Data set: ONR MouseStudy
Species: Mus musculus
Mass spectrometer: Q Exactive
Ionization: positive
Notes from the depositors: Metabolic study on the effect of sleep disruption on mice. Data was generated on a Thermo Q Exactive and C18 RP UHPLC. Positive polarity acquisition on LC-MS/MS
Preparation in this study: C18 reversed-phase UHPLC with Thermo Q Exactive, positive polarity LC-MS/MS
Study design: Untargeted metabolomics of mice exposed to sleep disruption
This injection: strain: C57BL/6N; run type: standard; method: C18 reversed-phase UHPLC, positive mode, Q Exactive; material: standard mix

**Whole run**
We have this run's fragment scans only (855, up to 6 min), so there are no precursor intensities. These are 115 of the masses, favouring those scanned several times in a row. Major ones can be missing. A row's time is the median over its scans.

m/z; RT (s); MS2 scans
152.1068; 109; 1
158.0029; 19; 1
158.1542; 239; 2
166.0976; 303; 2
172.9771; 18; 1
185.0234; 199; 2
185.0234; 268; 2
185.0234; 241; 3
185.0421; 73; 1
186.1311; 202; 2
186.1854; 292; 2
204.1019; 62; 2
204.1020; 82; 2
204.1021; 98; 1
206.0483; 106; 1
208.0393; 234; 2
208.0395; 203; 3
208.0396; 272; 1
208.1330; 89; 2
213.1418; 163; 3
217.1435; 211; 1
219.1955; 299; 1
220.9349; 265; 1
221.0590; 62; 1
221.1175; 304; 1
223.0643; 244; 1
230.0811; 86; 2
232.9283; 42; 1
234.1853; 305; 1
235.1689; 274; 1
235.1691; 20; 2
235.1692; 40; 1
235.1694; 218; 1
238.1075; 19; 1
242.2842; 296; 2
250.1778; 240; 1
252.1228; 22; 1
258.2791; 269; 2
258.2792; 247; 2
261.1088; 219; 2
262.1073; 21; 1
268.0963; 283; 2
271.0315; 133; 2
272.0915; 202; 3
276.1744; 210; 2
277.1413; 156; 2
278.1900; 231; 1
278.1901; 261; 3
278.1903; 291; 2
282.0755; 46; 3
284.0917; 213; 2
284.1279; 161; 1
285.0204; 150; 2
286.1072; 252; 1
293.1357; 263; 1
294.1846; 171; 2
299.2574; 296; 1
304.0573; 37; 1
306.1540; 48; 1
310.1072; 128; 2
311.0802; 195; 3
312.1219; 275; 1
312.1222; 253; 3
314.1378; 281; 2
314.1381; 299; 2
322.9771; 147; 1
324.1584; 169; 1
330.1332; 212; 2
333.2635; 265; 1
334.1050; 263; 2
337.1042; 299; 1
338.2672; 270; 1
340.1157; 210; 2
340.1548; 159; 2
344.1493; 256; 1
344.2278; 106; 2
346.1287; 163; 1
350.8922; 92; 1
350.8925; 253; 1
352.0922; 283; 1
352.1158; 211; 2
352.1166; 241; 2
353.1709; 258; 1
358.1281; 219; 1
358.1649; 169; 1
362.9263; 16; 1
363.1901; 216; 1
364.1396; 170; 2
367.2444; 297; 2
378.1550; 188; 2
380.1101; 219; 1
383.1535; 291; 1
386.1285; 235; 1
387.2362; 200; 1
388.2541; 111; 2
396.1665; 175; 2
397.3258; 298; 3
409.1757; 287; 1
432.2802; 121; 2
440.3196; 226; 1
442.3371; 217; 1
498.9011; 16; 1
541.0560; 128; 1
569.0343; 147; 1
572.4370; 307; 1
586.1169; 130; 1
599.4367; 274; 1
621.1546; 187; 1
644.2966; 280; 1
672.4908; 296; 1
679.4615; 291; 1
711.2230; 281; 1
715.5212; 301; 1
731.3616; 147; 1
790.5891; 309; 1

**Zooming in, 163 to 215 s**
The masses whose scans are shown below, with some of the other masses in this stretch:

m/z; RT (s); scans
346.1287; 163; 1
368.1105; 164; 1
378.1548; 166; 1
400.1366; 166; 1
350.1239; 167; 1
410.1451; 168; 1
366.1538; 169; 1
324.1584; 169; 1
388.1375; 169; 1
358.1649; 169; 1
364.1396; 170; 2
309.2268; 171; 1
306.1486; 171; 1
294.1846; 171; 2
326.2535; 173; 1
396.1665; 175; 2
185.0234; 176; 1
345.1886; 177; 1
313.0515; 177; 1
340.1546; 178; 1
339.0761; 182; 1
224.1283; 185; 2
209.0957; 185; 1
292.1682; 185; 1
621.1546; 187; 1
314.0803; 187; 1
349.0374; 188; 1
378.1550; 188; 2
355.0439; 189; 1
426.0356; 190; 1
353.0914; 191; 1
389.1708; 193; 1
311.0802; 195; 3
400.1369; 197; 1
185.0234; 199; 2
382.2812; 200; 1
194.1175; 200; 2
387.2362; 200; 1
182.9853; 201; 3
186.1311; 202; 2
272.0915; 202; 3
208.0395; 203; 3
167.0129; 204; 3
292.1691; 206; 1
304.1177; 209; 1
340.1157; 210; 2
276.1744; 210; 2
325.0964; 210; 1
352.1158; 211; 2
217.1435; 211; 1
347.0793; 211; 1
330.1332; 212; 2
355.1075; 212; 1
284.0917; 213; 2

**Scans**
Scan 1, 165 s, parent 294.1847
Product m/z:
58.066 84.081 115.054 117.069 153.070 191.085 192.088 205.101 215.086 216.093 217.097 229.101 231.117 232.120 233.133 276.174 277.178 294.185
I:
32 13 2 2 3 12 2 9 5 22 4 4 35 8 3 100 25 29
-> [M+H]+ of C20H23NO, probably E-10-Hydroxyamitriptyline, CN(C)CCC=C1c2ccccc2CC(O)c2ccccc21. Class: Dibenzocycloheptenes.
Peak assignments:
294.185 C20H24NO+ precursor
276.174 C20H22N+ loss of H2O
231.117 C18H15+
216.093 C17H12+•
205.101 C16H13+ loss of C4H11NO
191.085 C15H11+
84.081 C5H10N+
58.066 C3H8N+ dimethyliminium
Possible structures for C20H23NO [M+H]+ (probability):
E-10-Hydroxyamitriptyline, CN(C)CCC=C1c2ccccc2CC(O)c2ccccc21, p=0.73
CN(C)CCCC1(O)c2ccccc2C=Cc2ccccc21, p=0.05
other, p=0.22

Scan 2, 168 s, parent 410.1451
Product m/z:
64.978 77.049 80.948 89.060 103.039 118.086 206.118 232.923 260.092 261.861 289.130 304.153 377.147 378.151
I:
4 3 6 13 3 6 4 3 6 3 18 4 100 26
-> Tentative formulas, best first: C19H24NO9+ 0.55. Under C19H24NO9+: peaks explained: 260.092 C14H14NO4+, 206.118 C12H16NO2+, 89.060 C4H9O2+.

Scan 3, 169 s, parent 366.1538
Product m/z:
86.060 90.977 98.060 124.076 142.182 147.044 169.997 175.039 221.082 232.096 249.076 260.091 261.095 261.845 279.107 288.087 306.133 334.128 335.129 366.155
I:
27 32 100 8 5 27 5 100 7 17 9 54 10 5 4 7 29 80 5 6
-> C18H24NO7+; most likely C18H23NO7 as [M+H]+. No structure assigned.
Peak assignments:
366.155 C18H24NO7+ precursor
334.128 C17H20NO6+ loss of CH4O
306.133 C16H20NO5+ loss of C2H4O2
288.087 C15H14NO5+
260.091 C14H14NO4+
249.076 C13H13O5+
232.096 C13H14NO3+
221.082 C12H13O4+
175.039 C10H7O3+
147.044 C9H7O2+
124.076 C7H10NO+
98.060 C5H8NO+
86.060 C4H8NO+

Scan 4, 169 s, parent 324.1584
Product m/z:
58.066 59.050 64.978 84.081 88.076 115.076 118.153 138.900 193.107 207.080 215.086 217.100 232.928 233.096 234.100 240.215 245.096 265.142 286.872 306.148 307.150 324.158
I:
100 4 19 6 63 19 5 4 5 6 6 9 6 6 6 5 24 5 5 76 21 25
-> C20H22NO3+; most likely C20H21NO3 as [M+H]+. No structure assigned.
Peak assignments:
324.158 C20H22NO3+ precursor
306.148 C20H20NO2+ loss of H2O
245.096 C18H13O+
233.096 C17H13O+ loss of C3H9NO2
215.086 C17H11+
207.080 C15H11O+
115.076 C6H11O2+
88.076 C4H10NO+
84.081 C5H10N+
59.050 C3H7O+
58.066 C3H8N+

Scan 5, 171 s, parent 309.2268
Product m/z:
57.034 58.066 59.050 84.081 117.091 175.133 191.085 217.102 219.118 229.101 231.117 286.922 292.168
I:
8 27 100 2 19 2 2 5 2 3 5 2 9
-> Tentatively PPG (5), CC(O)COC(C)COC(C)COC(C)COC(C)CO (C15H32O6, [M+H]+). This scan alone may not settle the call.
Peak assignments:
117.091 C6H13O2+
59.050 C3H7O+
57.034 C3H5O+
Possible structures for C15H32O6 [M+H]+ (probability):
PPG (5), CC(O)COC(C)COC(C)COC(C)COC(C)CO, p=0.70
other, p=0.30

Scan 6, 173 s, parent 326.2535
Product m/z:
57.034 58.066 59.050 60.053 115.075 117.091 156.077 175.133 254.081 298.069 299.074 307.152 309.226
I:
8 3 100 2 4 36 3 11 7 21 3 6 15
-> Appears at about the same time as scan 5, and the two masses fit one molecule, C15H32O6, as [M+H]+ there and [M+NH4]+ here. Tentatively PPG (5), CC(O)COC(C)COC(C)COC(C)COC(C)CO (C15H32O6, [M+NH4]+). Class: Organooxygen compounds.
Peak assignments:
309.226 C15H33O6+ loss of NH3
175.133 C9H19O3+
117.091 C6H13O2+
59.050 C3H7O+
57.034 C3H5O+
Possible structures for C15H32O6 [M+NH4]+ (probability):
PPG (5), CC(O)COC(C)COC(C)COC(C)COC(C)CO, p=0.69
OCCCOCCCOCCCOCCCOCCCO, p=0.09
CC(O)COCC(C)OC(C)COCC(C)OC(C)CO, p=0.03
other, p=0.19

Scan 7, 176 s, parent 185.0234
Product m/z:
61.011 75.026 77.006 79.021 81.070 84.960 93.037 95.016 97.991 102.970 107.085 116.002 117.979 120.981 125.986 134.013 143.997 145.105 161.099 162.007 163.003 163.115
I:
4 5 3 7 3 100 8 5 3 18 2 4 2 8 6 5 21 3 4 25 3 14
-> Likely calcium adduct ion: CaC5H9N2O3+.

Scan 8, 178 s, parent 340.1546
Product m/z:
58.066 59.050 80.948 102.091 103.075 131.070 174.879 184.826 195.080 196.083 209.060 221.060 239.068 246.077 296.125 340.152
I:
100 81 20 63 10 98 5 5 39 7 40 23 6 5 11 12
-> Precursor ion composition C20H22NO4+; no structure assigned.
Peak assignments:
340.152 C20H22NO4+ precursor
246.077 C13H12NO4+ loss of C7H10
221.060 C15H9O2+
209.060 C14H9O2+
195.080 C14H11O+
131.070 C6H11O3+
103.075 C5H11O2+
102.091 C5H12NO+
59.050 C3H7O+
58.066 C3H8N+

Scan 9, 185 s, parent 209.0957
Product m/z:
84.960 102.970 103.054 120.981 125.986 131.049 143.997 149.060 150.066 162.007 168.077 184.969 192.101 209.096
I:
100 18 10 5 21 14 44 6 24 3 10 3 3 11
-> Likely calcium adduct ion: CaC9H17N2O+.

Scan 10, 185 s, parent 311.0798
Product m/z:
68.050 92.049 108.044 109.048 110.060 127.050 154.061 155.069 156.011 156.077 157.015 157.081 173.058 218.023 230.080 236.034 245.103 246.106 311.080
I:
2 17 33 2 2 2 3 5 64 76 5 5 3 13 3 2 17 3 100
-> Neutral formula C12H14N4O4S ([M+H]+); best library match Sulfadimethoxine, SMILES c1(S(=O)(=O)Nc2cc(OC)nc(OC)n2)ccc(N)cc1. Ambiguous: Sulfadoxine (COc1ncnc(NS(=O)(=O)c2ccc(N)cc2)c1OC) fits too. Compound class: Benzenoids / Benzene and substituted derivatives.
Peak assignments:
311.080 C12H15N4O4S+ precursor
245.103 C12H13N4O2+ loss of H2O2S
218.023 C6H8N3O4S+ loss of C6H7N
156.077 C6H10N3O2+
156.011 C6H6NO2S+
154.061 C6H8N3O2+
127.050 C5H7N2O2+
110.060 C6H8NO+
108.044 C6H6NO+
92.049 C6H6N+

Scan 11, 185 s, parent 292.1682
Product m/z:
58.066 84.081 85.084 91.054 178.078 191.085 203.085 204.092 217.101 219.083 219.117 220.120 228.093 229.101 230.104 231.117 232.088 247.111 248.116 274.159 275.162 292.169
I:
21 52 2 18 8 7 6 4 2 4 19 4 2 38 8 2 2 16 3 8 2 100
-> C20H22NO+; most likely C20H21NO as [M+H]+. No structure assigned. Class: Dibenzocycloheptenes.
Peak assignments:
292.169 C20H22NO+ precursor
274.159 C20H20N+ loss of H2O
247.111 C18H15O+ loss of C2H7N
229.101 C18H13+
219.117 C17H15+ loss of C3H7NO
203.085 C16H11+ loss of C4H11NO
191.085 C15H11+
178.078 C14H10+•
91.054 C7H7+
84.081 C5H10N+
58.066 C3H8N+
Possible structures for C20H21NO [M+H]+ (probability):
CN(C)CCC=C1c2ccccc2C2OC2c2ccccc21, p=0.24
CN(C)CCC=C1c2ccccc2CC(=O)c2ccccc21 (in silico), p=0.14
other, p=0.62

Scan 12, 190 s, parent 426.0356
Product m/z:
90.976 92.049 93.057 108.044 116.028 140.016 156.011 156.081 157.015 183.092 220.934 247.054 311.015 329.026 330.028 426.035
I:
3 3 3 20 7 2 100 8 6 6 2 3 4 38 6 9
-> C15H16N5O4S3+; most likely C15H15N5O4S3 as [M+H]+. No structure assigned. Class: Benzene and substituted derivatives.
Peak assignments:
426.035 C15H16N5O4S3+ precursor
329.026 C10H11N5O4S2+•
311.015 C12H11N2O4S2+
156.081 C11H10N+
156.011 C6H6NO2S+
116.028 C3H6N3S+
108.044 C6H6NO+
Possible structures for C15H15N5O4S3 [M+H]+ (probability):
Cc1nnc(NS(=O)(=O)c2ccc(NS(=O)(=O)c3ccc(N)cc3)cc2)s1 (in silico), p=0.22
other, p=0.78

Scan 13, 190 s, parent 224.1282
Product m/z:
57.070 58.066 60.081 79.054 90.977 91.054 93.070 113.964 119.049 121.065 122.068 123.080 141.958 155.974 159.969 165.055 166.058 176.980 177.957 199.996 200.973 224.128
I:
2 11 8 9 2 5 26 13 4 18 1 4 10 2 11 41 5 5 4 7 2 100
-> The ion is C12H18NO3+.
Peak assignments:
224.128 C12H18NO3+ precursor
165.055 C9H9O3+ loss of C3H9N
123.080 C8H11O+
121.065 C8H9O+
119.049 C8H7O+
93.070 C7H9+
91.054 C7H7+
79.054 C6H7+
60.081 C3H10N+
58.066 C3H8N+
57.070 C4H9+

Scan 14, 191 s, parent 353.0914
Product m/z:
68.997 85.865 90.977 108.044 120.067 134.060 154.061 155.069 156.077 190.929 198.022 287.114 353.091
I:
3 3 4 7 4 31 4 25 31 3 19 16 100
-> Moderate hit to N4-Acetylsulfadimethoxine, COc1cc(OC)nc(NS(=O)(=O)c2ccc(NC(C)=O)cc2)n1; C14H16N4O5S as [M+H]+. The formula is firmer than the structure. Compound class: Benzenoids / Benzene and substituted derivatives.
Peak assignments:
353.091 C14H17N4O5S+ precursor
287.114 C14H15N4O3+ loss of H2O2S
198.022 C8H8NO3S+
156.077 C6H10N3O2+
155.069 C6H9N3O2+•
154.061 C6H8N3O2+
134.060 C8H8NO+
108.044 C6H6NO+

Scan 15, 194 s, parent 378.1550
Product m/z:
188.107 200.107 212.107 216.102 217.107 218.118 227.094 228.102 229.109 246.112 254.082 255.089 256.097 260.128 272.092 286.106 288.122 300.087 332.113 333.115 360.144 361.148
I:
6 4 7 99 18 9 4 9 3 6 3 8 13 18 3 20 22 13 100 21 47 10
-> The ion is C19H24NO7+.
Peak assignments:
360.144 C19H22NO6+ loss of H2O
332.113 C17H18NO6+ loss of C2H6O
300.087 C16H14NO5+
288.122 C16H18NO4+ loss of C3H6O3
286.106 C16H16NO4+ loss of C3H8O3
260.128 C15H18NO3+
256.097 C15H14NO3+
246.112 C14H16NO3+
228.102 C14H14NO2+
218.118 C13H16NO2+
216.102 C13H14NO2+
212.107 C14H14NO+
188.107 C12H14NO+

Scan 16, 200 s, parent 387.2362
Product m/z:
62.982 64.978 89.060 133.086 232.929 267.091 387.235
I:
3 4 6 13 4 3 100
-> C18H36NaO7+; most likely C18H36O7 as [M+Na]+. No structure assigned. Class: Organooxygen compounds. Another ion of the same compound would help confirm this.
Peak assignments:
387.235 C18H36NaO7+ precursor
133.086 C6H13O3+
89.060 C4H9O2+

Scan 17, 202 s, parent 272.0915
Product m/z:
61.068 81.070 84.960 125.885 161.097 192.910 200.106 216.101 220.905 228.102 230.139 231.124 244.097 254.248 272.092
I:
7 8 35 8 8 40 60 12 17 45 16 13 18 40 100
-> Ion formula probably C15H14NO4+. This scan alone may not settle the call.

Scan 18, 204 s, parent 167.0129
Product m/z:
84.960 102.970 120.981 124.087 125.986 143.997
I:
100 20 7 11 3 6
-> Likely calcium adduct ion: CaC5H7N2O2+.

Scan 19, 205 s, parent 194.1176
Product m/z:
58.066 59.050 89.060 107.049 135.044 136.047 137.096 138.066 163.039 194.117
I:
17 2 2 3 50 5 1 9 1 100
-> Tentatively (4-carboxyphenyl)methyl-trimethylazanium, C[N+](C)(C)Cc1ccc(C(=O)O)cc1 (C11H16NO2, [M]+).
Peak assignments:
194.117 C11H16NO2+ precursor
135.044 C8H7O2+ loss of C3H9N
107.049 C7H7O+ loss of C4H9NO
58.066 C3H8N+
Possible structures for C11H16NO2 [M]+ (probability):
(4-carboxyphenyl)methyl-trimethylazanium, C[N+](C)(C)Cc1ccc(C(=O)O)cc1, p=0.55
(3-carboxyphenyl)methyl-trimethylazanium, C[N+](C)(C)Cc1cccc(C(=O)O)c1, p=0.06
other, p=0.39

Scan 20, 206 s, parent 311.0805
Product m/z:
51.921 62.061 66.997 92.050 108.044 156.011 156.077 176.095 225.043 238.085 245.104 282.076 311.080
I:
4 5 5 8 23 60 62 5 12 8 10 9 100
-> [M+H]+ of C12H14N4O4S, probably Sulfadimethoxine, COc1cc(NS(=O)(=O)c2ccc(N)cc2)nc(OC)n1. Class: Benzene and substituted derivatives.
Peak assignments:
311.080 C12H15N4O4S+ precursor
245.104 C12H13N4O2+ loss of H2O2S
156.077 C6H10N3O2+
156.011 C6H6NO2S+
108.044 C6H6NO+
92.050 C6H6N+
62.061 C2H8NO+
Possible structures for C12H14N4O4S [M+H]+ (probability):
Sulfadimethoxine, COc1cc(NS(=O)(=O)c2ccc(N)cc2)nc(OC)n1, p=0.75
sulphamoprine, COc1cc(OC)nc(NS(=O)(=O)c2ccc(N)cc2)n1, p=0.09
Sulfadoxine, COc1ncnc(NS(=O)(=O)c2ccc(N)cc2)c1OC, p=0.05
other, p=0.11

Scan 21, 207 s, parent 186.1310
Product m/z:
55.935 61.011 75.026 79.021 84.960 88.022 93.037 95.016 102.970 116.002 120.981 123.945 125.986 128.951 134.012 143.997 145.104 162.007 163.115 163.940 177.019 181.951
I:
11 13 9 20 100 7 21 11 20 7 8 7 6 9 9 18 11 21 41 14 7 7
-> Ion formula probably C10H20NS+. Much of the strong signal is not assigned to this ion.

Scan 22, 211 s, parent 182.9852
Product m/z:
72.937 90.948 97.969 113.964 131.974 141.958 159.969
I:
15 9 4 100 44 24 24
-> Likely inorganic or metal-containing ion.

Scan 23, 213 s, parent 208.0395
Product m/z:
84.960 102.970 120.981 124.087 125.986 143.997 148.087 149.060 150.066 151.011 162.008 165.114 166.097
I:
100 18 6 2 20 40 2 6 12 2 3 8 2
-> Likely calcium adduct ion: CaC7H10N3O2+.

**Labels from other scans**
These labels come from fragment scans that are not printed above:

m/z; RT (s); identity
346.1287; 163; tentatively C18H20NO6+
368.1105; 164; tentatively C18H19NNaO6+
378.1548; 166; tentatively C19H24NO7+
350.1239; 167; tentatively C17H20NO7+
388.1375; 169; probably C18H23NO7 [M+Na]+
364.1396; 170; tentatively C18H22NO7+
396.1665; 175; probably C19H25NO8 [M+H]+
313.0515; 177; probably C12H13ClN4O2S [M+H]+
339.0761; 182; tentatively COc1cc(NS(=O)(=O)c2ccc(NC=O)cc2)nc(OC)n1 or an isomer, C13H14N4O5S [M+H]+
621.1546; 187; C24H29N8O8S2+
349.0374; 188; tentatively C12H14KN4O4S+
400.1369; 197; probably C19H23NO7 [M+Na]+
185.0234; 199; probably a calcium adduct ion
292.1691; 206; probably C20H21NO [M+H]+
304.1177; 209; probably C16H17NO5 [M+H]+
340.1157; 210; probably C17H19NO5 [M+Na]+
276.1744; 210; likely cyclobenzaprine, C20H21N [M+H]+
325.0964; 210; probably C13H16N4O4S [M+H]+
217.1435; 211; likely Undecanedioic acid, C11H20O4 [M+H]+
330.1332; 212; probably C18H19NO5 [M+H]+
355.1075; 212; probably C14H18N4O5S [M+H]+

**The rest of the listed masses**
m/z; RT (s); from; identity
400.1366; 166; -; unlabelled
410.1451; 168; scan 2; unlabelled
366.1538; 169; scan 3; probably C18H23NO7 [M+H]+
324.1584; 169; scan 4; probably C20H21NO3 [M+H]+
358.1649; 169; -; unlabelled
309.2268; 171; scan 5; tentatively PPG (5), C15H32O6 [M+H]+, usually a lab contaminant
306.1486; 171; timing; probably [M+H-H2O]+ of the molecule that gives 324.1584 (C20H21NO3)
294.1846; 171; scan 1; likely E-10-Hydroxyamitriptyline, C20H23NO [M+H]+
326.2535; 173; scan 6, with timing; probably [M+NH4]+ of the molecule that gives 309.2268 (tentatively PPG (5)), usually a lab contaminant
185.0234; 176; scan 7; probably a calcium adduct ion
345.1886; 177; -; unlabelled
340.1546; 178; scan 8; C20H22NO4+
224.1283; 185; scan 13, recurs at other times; C12H18NO3+ (perhaps background, or a peak's tail)
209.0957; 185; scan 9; probably a calcium adduct ion
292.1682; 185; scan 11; probably C20H21NO [M+H]+
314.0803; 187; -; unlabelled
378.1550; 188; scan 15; C19H24NO7+
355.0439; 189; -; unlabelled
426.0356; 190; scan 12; probably C15H15N5O4S3 [M+H]+
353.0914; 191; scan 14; tentatively N4-Acetylsulfadimethoxine or an isomer, C14H16N4O5S [M+H]+
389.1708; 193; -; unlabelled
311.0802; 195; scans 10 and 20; putatively Sulfadimethoxine or an isomer, C12H14N4O4S [M+H]+, often an added standard
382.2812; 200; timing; probably [M+NH4]+ of the molecule that gives 387.2362 (C18H36O7)
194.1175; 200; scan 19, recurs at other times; tentatively (4-carboxyphenyl)methyl-trimethylazanium, C11H16NO2 [M]+, usually a lab contaminant (perhaps background, or a peak's tail)
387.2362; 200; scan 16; probably C18H36O7 [M+Na]+
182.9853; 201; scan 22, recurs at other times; probably an inorganic or metal-containing ion (perhaps background, or a peak's tail)
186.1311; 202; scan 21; tentatively C10H20NS+ (the spectrum may be mixed)
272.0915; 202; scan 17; tentatively C15H14NO4+
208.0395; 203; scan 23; probably a calcium adduct ion
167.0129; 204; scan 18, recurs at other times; probably a calcium adduct ion (perhaps background, or a peak's tail)
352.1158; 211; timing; probably [M+Na]+ of the molecule that gives 330.1332 (C18H19NO5)
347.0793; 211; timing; probably [M+Na]+ of the molecule that gives 325.0964 (C13H16N4O4S)
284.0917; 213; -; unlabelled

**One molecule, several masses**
- At 169 s, 2 masses probably come from one molecule, C20H21NO3: 324.1584 [M+H]+ and 306.1486 [M+H-H2O]+.
- At 171 s, 2 masses probably come from one molecule, tentatively PPG (5) (C15H32O6), usually a lab contaminant: 309.2268 [M+H]+ and 326.2535 [M+NH4]+.
- At 200 s, 2 masses probably come from one molecule, C18H36O7: 387.2362 [M+Na]+ and 382.2812 [M+NH4]+.
- At 210 s, 2 masses probably come from one molecule, C13H16N4O4S: 325.0964 [M+H]+ and 347.0793 [M+Na]+.
- At 212 s, 2 masses probably come from one molecule, C18H19NO5: 330.1332 [M+H]+ and 352.1158 [M+Na]+.